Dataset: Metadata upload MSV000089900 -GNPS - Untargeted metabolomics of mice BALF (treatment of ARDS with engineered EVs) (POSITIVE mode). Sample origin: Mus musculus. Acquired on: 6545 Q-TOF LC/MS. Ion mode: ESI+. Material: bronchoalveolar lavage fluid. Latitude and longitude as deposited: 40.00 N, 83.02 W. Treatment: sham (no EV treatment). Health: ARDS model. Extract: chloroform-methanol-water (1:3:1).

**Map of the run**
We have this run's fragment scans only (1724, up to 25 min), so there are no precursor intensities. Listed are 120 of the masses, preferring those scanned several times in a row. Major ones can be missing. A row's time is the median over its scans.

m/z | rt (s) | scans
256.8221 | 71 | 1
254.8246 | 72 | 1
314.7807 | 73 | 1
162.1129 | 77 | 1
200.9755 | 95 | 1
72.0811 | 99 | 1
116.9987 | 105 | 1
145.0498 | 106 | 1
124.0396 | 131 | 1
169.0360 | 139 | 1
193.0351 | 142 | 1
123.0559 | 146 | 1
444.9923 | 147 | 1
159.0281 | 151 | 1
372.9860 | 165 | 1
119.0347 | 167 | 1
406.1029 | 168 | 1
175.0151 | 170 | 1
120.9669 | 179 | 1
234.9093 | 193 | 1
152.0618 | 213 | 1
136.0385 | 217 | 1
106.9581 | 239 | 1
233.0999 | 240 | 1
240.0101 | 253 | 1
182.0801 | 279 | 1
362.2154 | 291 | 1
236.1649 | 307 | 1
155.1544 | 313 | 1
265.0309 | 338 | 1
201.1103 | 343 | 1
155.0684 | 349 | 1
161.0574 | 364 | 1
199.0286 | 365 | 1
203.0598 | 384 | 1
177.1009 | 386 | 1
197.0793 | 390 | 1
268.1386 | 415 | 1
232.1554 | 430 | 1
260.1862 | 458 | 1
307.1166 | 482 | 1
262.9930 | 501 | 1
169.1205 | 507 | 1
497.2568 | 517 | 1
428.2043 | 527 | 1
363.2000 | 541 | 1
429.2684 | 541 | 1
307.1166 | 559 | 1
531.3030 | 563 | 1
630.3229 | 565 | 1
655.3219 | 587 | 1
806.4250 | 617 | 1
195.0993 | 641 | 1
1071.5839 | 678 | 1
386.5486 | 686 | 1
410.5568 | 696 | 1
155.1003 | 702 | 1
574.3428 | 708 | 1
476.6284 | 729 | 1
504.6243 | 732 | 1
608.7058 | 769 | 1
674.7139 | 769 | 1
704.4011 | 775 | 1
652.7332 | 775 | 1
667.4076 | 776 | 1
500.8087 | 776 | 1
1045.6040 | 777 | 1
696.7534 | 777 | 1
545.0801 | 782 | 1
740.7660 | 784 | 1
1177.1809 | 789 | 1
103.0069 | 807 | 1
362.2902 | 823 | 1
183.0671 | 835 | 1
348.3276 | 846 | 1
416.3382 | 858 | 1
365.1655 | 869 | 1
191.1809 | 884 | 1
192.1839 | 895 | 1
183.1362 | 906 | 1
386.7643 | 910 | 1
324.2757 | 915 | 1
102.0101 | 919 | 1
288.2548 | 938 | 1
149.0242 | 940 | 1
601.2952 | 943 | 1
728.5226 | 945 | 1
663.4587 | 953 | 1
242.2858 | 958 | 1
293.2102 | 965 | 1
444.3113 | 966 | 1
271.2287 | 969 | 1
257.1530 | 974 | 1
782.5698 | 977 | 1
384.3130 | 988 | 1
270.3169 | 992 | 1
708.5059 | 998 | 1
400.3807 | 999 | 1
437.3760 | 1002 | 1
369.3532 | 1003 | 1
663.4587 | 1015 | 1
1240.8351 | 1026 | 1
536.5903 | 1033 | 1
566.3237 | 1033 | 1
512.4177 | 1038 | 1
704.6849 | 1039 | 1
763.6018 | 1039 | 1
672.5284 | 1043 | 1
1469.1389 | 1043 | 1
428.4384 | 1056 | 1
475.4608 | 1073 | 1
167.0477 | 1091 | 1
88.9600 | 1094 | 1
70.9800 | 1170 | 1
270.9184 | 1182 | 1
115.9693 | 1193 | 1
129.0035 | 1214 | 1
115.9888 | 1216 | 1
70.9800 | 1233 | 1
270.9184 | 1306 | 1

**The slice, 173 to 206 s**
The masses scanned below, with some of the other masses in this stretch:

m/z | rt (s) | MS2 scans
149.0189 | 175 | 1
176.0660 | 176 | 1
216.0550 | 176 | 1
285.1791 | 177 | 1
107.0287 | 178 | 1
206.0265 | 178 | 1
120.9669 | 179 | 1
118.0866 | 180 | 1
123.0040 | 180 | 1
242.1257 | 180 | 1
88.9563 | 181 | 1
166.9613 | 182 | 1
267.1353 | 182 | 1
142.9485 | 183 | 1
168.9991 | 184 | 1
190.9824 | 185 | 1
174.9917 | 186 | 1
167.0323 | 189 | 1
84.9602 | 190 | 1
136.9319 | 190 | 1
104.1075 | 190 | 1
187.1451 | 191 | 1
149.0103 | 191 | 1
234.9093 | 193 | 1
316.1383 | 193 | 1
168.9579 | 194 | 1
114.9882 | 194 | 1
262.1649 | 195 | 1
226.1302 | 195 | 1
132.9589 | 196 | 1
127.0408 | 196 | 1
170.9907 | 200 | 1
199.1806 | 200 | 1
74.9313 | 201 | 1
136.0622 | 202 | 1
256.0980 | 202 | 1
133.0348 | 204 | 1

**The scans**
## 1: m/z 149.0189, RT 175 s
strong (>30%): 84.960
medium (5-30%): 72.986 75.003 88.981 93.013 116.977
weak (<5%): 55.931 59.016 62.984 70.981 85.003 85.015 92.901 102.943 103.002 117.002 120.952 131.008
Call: Likely inorganic or metal-containing ion.

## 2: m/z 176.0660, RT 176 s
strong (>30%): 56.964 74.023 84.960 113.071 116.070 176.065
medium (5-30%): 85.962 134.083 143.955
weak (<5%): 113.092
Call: No annotation.

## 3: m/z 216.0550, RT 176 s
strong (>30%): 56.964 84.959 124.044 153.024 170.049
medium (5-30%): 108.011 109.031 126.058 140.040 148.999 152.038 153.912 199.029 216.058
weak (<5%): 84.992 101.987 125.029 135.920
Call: Neutral losses: NH3 to 199.029, CH2O2 to 170.049, CH2O2 + H2O to 152.038.

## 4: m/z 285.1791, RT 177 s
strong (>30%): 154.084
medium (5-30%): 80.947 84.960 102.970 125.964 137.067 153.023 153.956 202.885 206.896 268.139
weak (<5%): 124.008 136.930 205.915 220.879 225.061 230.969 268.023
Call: Best ion formula, uncertain: C12H26N2NaO4+.
Peak formulas, by exact mass:
m/z 154.084 C6H13NNaO2+ loss of C6H13NO2

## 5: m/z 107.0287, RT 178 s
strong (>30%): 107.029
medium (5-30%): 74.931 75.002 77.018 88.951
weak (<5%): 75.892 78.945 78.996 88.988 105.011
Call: Neutral losses: CH2O to 77.018, CH4O to 75.002.

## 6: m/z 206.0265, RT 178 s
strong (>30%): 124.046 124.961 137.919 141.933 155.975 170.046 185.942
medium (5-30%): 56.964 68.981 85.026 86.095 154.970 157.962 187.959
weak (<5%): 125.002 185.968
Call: Likely inorganic or metal-containing ion.

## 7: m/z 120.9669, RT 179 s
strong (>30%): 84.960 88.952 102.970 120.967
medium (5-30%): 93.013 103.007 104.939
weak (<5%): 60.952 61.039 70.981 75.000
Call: Likely inorganic or metal-containing ion.

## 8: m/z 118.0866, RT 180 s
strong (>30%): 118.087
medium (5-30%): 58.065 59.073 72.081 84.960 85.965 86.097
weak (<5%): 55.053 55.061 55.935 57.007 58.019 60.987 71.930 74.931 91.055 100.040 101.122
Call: Ion formula C5H12NO2+; adduct and structure open. Class: Carboxylic acids and derivatives.
Peak formulas, by exact mass:
m/z 118.087 C5H12NO2+ precursor
m/z 72.081 C4H10N+ loss of CH2O2
m/z 58.065 C3H8N+ loss of C2H4O2

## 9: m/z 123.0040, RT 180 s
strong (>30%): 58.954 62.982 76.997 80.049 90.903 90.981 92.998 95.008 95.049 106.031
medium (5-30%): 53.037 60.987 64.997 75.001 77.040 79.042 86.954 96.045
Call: Likely inorganic or metal-containing ion. This scan alone may not settle the call.

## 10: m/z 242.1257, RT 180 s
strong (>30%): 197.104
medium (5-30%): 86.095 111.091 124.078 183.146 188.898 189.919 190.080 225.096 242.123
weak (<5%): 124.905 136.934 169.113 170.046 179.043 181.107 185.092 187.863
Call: Neutral losses: CH3NO to 197.104.

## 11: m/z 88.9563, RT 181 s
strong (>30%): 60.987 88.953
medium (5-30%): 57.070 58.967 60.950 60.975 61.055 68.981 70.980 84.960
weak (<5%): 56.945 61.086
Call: Likely inorganic or metal-containing ion.

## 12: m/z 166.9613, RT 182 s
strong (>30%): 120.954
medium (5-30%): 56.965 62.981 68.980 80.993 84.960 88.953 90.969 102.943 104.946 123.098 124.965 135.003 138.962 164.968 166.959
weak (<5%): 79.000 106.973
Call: Likely inorganic or metal-containing ion.

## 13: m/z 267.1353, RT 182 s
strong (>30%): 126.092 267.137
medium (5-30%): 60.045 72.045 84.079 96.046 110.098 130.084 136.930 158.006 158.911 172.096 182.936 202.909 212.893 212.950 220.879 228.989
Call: Not annotated.

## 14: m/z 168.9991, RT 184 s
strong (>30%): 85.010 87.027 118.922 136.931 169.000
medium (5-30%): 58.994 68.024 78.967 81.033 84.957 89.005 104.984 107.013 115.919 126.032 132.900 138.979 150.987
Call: Best ion formula, uncertain: C4H9O3S2+.

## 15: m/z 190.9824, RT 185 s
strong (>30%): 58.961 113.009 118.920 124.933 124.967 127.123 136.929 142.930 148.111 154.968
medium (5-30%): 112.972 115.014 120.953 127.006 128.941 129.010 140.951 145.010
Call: Unknown.

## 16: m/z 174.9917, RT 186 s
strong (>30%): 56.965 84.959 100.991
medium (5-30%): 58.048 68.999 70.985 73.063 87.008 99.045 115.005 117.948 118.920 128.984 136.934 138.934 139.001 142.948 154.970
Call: Likely inorganic or metal-containing ion. This scan alone may not settle the call.

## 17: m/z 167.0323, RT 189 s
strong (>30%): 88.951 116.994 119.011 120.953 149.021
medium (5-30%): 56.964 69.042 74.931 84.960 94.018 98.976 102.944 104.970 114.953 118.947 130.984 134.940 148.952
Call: Likely inorganic or metal-containing ion.

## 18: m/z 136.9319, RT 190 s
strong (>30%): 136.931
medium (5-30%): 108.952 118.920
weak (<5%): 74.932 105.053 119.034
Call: Likely inorganic or metal-containing ion.

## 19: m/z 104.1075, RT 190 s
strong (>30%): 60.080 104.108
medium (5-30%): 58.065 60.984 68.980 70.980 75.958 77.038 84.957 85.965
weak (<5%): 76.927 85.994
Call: Ion formula C5H14NO+; adduct and structure open.

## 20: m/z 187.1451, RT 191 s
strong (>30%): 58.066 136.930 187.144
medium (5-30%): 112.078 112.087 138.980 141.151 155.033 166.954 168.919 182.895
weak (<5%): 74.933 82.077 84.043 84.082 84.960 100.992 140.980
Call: Tentatively 2,2,6,6-tetramethyl-4-nitropiperidine, CC1(C)CC([N+](=O)[O-])CC(C)(C)N1 (C9H18N2O2, [M+H]+). This scan alone may not settle the call.
Ranked candidates for C9H18N2O2 [M+H]+:
2,2,6,6-tetramethyl-4-nitropiperidine, CC1(C)CC([N+](=O)[O-])CC(C)(C)N1: 0.57
none of these: 0.43
Peak formulas, by exact mass:
m/z 187.144 C9H19N2O2+ precursor
m/z 58.066 C3H8N+ loss of C6H11NO2

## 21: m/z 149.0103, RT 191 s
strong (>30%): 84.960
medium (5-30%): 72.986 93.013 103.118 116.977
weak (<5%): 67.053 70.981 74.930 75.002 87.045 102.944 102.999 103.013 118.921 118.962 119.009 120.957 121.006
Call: Likely inorganic or metal-containing ion.

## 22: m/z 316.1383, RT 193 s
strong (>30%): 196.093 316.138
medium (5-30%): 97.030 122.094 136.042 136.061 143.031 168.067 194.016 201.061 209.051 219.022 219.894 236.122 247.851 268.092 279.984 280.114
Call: Ion formula C12H23NNaO7+; adduct and structure open. This ion alone may not settle the call.

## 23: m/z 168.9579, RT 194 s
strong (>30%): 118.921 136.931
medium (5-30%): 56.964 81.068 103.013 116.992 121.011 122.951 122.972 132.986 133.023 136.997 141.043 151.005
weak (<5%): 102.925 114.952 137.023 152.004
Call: Likely inorganic or metal-containing ion.

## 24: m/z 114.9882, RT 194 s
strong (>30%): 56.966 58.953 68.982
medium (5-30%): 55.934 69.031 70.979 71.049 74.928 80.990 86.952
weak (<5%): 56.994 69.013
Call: Likely inorganic or metal-containing ion.

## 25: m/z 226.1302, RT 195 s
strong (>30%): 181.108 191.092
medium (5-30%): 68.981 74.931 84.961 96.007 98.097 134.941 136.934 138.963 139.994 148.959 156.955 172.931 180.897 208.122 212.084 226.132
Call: C9H16N5O2+; most likely C9H15N5O2 as [M+H]+. No structure assigned. This scan alone may not settle the call.
Peak formulas, by exact mass:
m/z 226.132 C9H16N5O2+ precursor
m/z 191.092 C9H11N4O+ loss of H2O + NH3
m/z 181.108 C8H13N4O+ loss of CH3NO
m/z 98.097 C6H12N+ loss of C3H4N4O2
m/z 96.007 C4H2NO2+ loss of C5H14N4

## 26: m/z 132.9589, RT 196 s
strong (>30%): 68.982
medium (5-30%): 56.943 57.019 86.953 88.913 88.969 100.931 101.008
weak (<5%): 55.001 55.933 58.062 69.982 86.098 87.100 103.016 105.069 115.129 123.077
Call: Likely inorganic or metal-containing ion.

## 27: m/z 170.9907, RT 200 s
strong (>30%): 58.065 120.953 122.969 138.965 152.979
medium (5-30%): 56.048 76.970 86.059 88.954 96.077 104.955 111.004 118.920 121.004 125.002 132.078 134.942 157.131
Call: Ion formula C4H4NaO6+; adduct and structure open. This scan alone may not settle the call. Much of the strong signal is not assigned to this ion.

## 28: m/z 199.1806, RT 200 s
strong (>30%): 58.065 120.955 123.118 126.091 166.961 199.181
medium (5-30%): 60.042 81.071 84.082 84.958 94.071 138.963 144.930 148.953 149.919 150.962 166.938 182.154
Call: Tentatively N-(2,2,6,6-tetramethylpiperidin-4-yl)acetamide, CC(=O)NC1CC(C)(C)NC(C)(C)C1 (C11H22N2O, [M+H]+). Class: Piperidines.
Ranked candidates for C11H22N2O [M+H]+:
N-(2,2,6,6-tetramethylpiperidin-4-yl)acetamide, CC(=O)NC1CC(C)(C)NC(C)(C)C1: 0.54
none of these: 0.46
Peak formulas, by exact mass:
m/z 199.181 C11H23N2O+ precursor
m/z 182.154 C11H20NO+ loss of NH3
m/z 126.091 C7H12NO+ loss of C4H11N
m/z 123.118 C9H15+ loss of C2H8N2O
m/z 84.082 C5H10N+ loss of C6H13NO
m/z 81.071 C6H9+ loss of C5H14N2O
m/z 58.065 C3H8N+ loss of C8H15NO

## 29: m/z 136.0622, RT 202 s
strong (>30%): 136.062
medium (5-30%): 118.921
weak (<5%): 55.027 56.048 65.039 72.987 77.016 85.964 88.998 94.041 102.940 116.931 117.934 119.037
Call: Best ion formula, uncertain: C5H6N5+.

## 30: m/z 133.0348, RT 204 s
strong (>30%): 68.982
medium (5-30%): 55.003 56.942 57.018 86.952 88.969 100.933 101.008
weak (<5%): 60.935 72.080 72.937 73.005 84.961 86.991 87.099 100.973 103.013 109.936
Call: Reads as magnesium adduct ion (MgC3H9O4+).

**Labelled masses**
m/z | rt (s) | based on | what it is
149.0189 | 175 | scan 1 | probably an inorganic or metal-containing ion
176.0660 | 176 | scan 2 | unassigned
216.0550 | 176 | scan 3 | unassigned
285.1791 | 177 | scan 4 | tentatively C12H26N2NaO4+
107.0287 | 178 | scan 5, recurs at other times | unassigned (perhaps background, or a peak's tail)
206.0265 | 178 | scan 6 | probably an inorganic or metal-containing ion
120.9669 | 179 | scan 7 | probably an inorganic or metal-containing ion
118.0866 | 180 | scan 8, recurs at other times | C5H12NO2+ (perhaps background, or a peak's tail)
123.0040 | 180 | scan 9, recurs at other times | probably an inorganic or metal-containing ion (perhaps background, or a peak's tail)
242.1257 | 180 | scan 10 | unassigned
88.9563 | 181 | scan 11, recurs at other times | probably an inorganic or metal-containing ion (perhaps background, or a peak's tail)
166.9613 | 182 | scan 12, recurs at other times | probably an inorganic or metal-containing ion (perhaps background, or a peak's tail)
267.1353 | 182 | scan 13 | unassigned
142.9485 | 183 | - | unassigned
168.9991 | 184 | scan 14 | tentatively C4H9O3S2+
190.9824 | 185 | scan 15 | unassigned
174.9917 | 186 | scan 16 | probably an inorganic or metal-containing ion
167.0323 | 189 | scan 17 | probably an inorganic or metal-containing ion
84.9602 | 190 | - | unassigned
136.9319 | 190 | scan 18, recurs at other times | probably an inorganic or metal-containing ion (perhaps background, or a peak's tail)
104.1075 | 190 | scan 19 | probably C5H14NO+
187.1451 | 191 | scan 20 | tentatively 2,2,6,6-tetramethyl-4-nitropiperidine, C9H18N2O2 [M+H]+, usually a lab contaminant
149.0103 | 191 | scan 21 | probably an inorganic or metal-containing ion
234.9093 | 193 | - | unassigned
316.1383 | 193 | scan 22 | probably C12H23NNaO7+
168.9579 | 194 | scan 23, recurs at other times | probably an inorganic or metal-containing ion (perhaps background, or a peak's tail)
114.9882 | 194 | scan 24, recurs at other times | probably an inorganic or metal-containing ion (perhaps background, or a peak's tail)
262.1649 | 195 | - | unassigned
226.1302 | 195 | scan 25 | probably C9H15N5O2 [M+H]+
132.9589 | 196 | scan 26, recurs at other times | probably an inorganic or metal-containing ion (perhaps background, or a peak's tail)
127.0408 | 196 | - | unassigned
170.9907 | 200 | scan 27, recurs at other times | probably C4H4NaO6+ (the spectrum may be mixed) (perhaps background, or a peak's tail)
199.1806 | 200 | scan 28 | tentatively N-(2,2,6,6-tetramethylpiperidin-4-yl)acetamide, C11H22N2O [M+H]+, usually a lab contaminant
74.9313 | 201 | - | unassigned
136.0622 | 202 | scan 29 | tentatively C5H6N5+
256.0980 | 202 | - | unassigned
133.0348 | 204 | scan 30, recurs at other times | probably a magnesium adduct ion (perhaps background, or a peak's tail)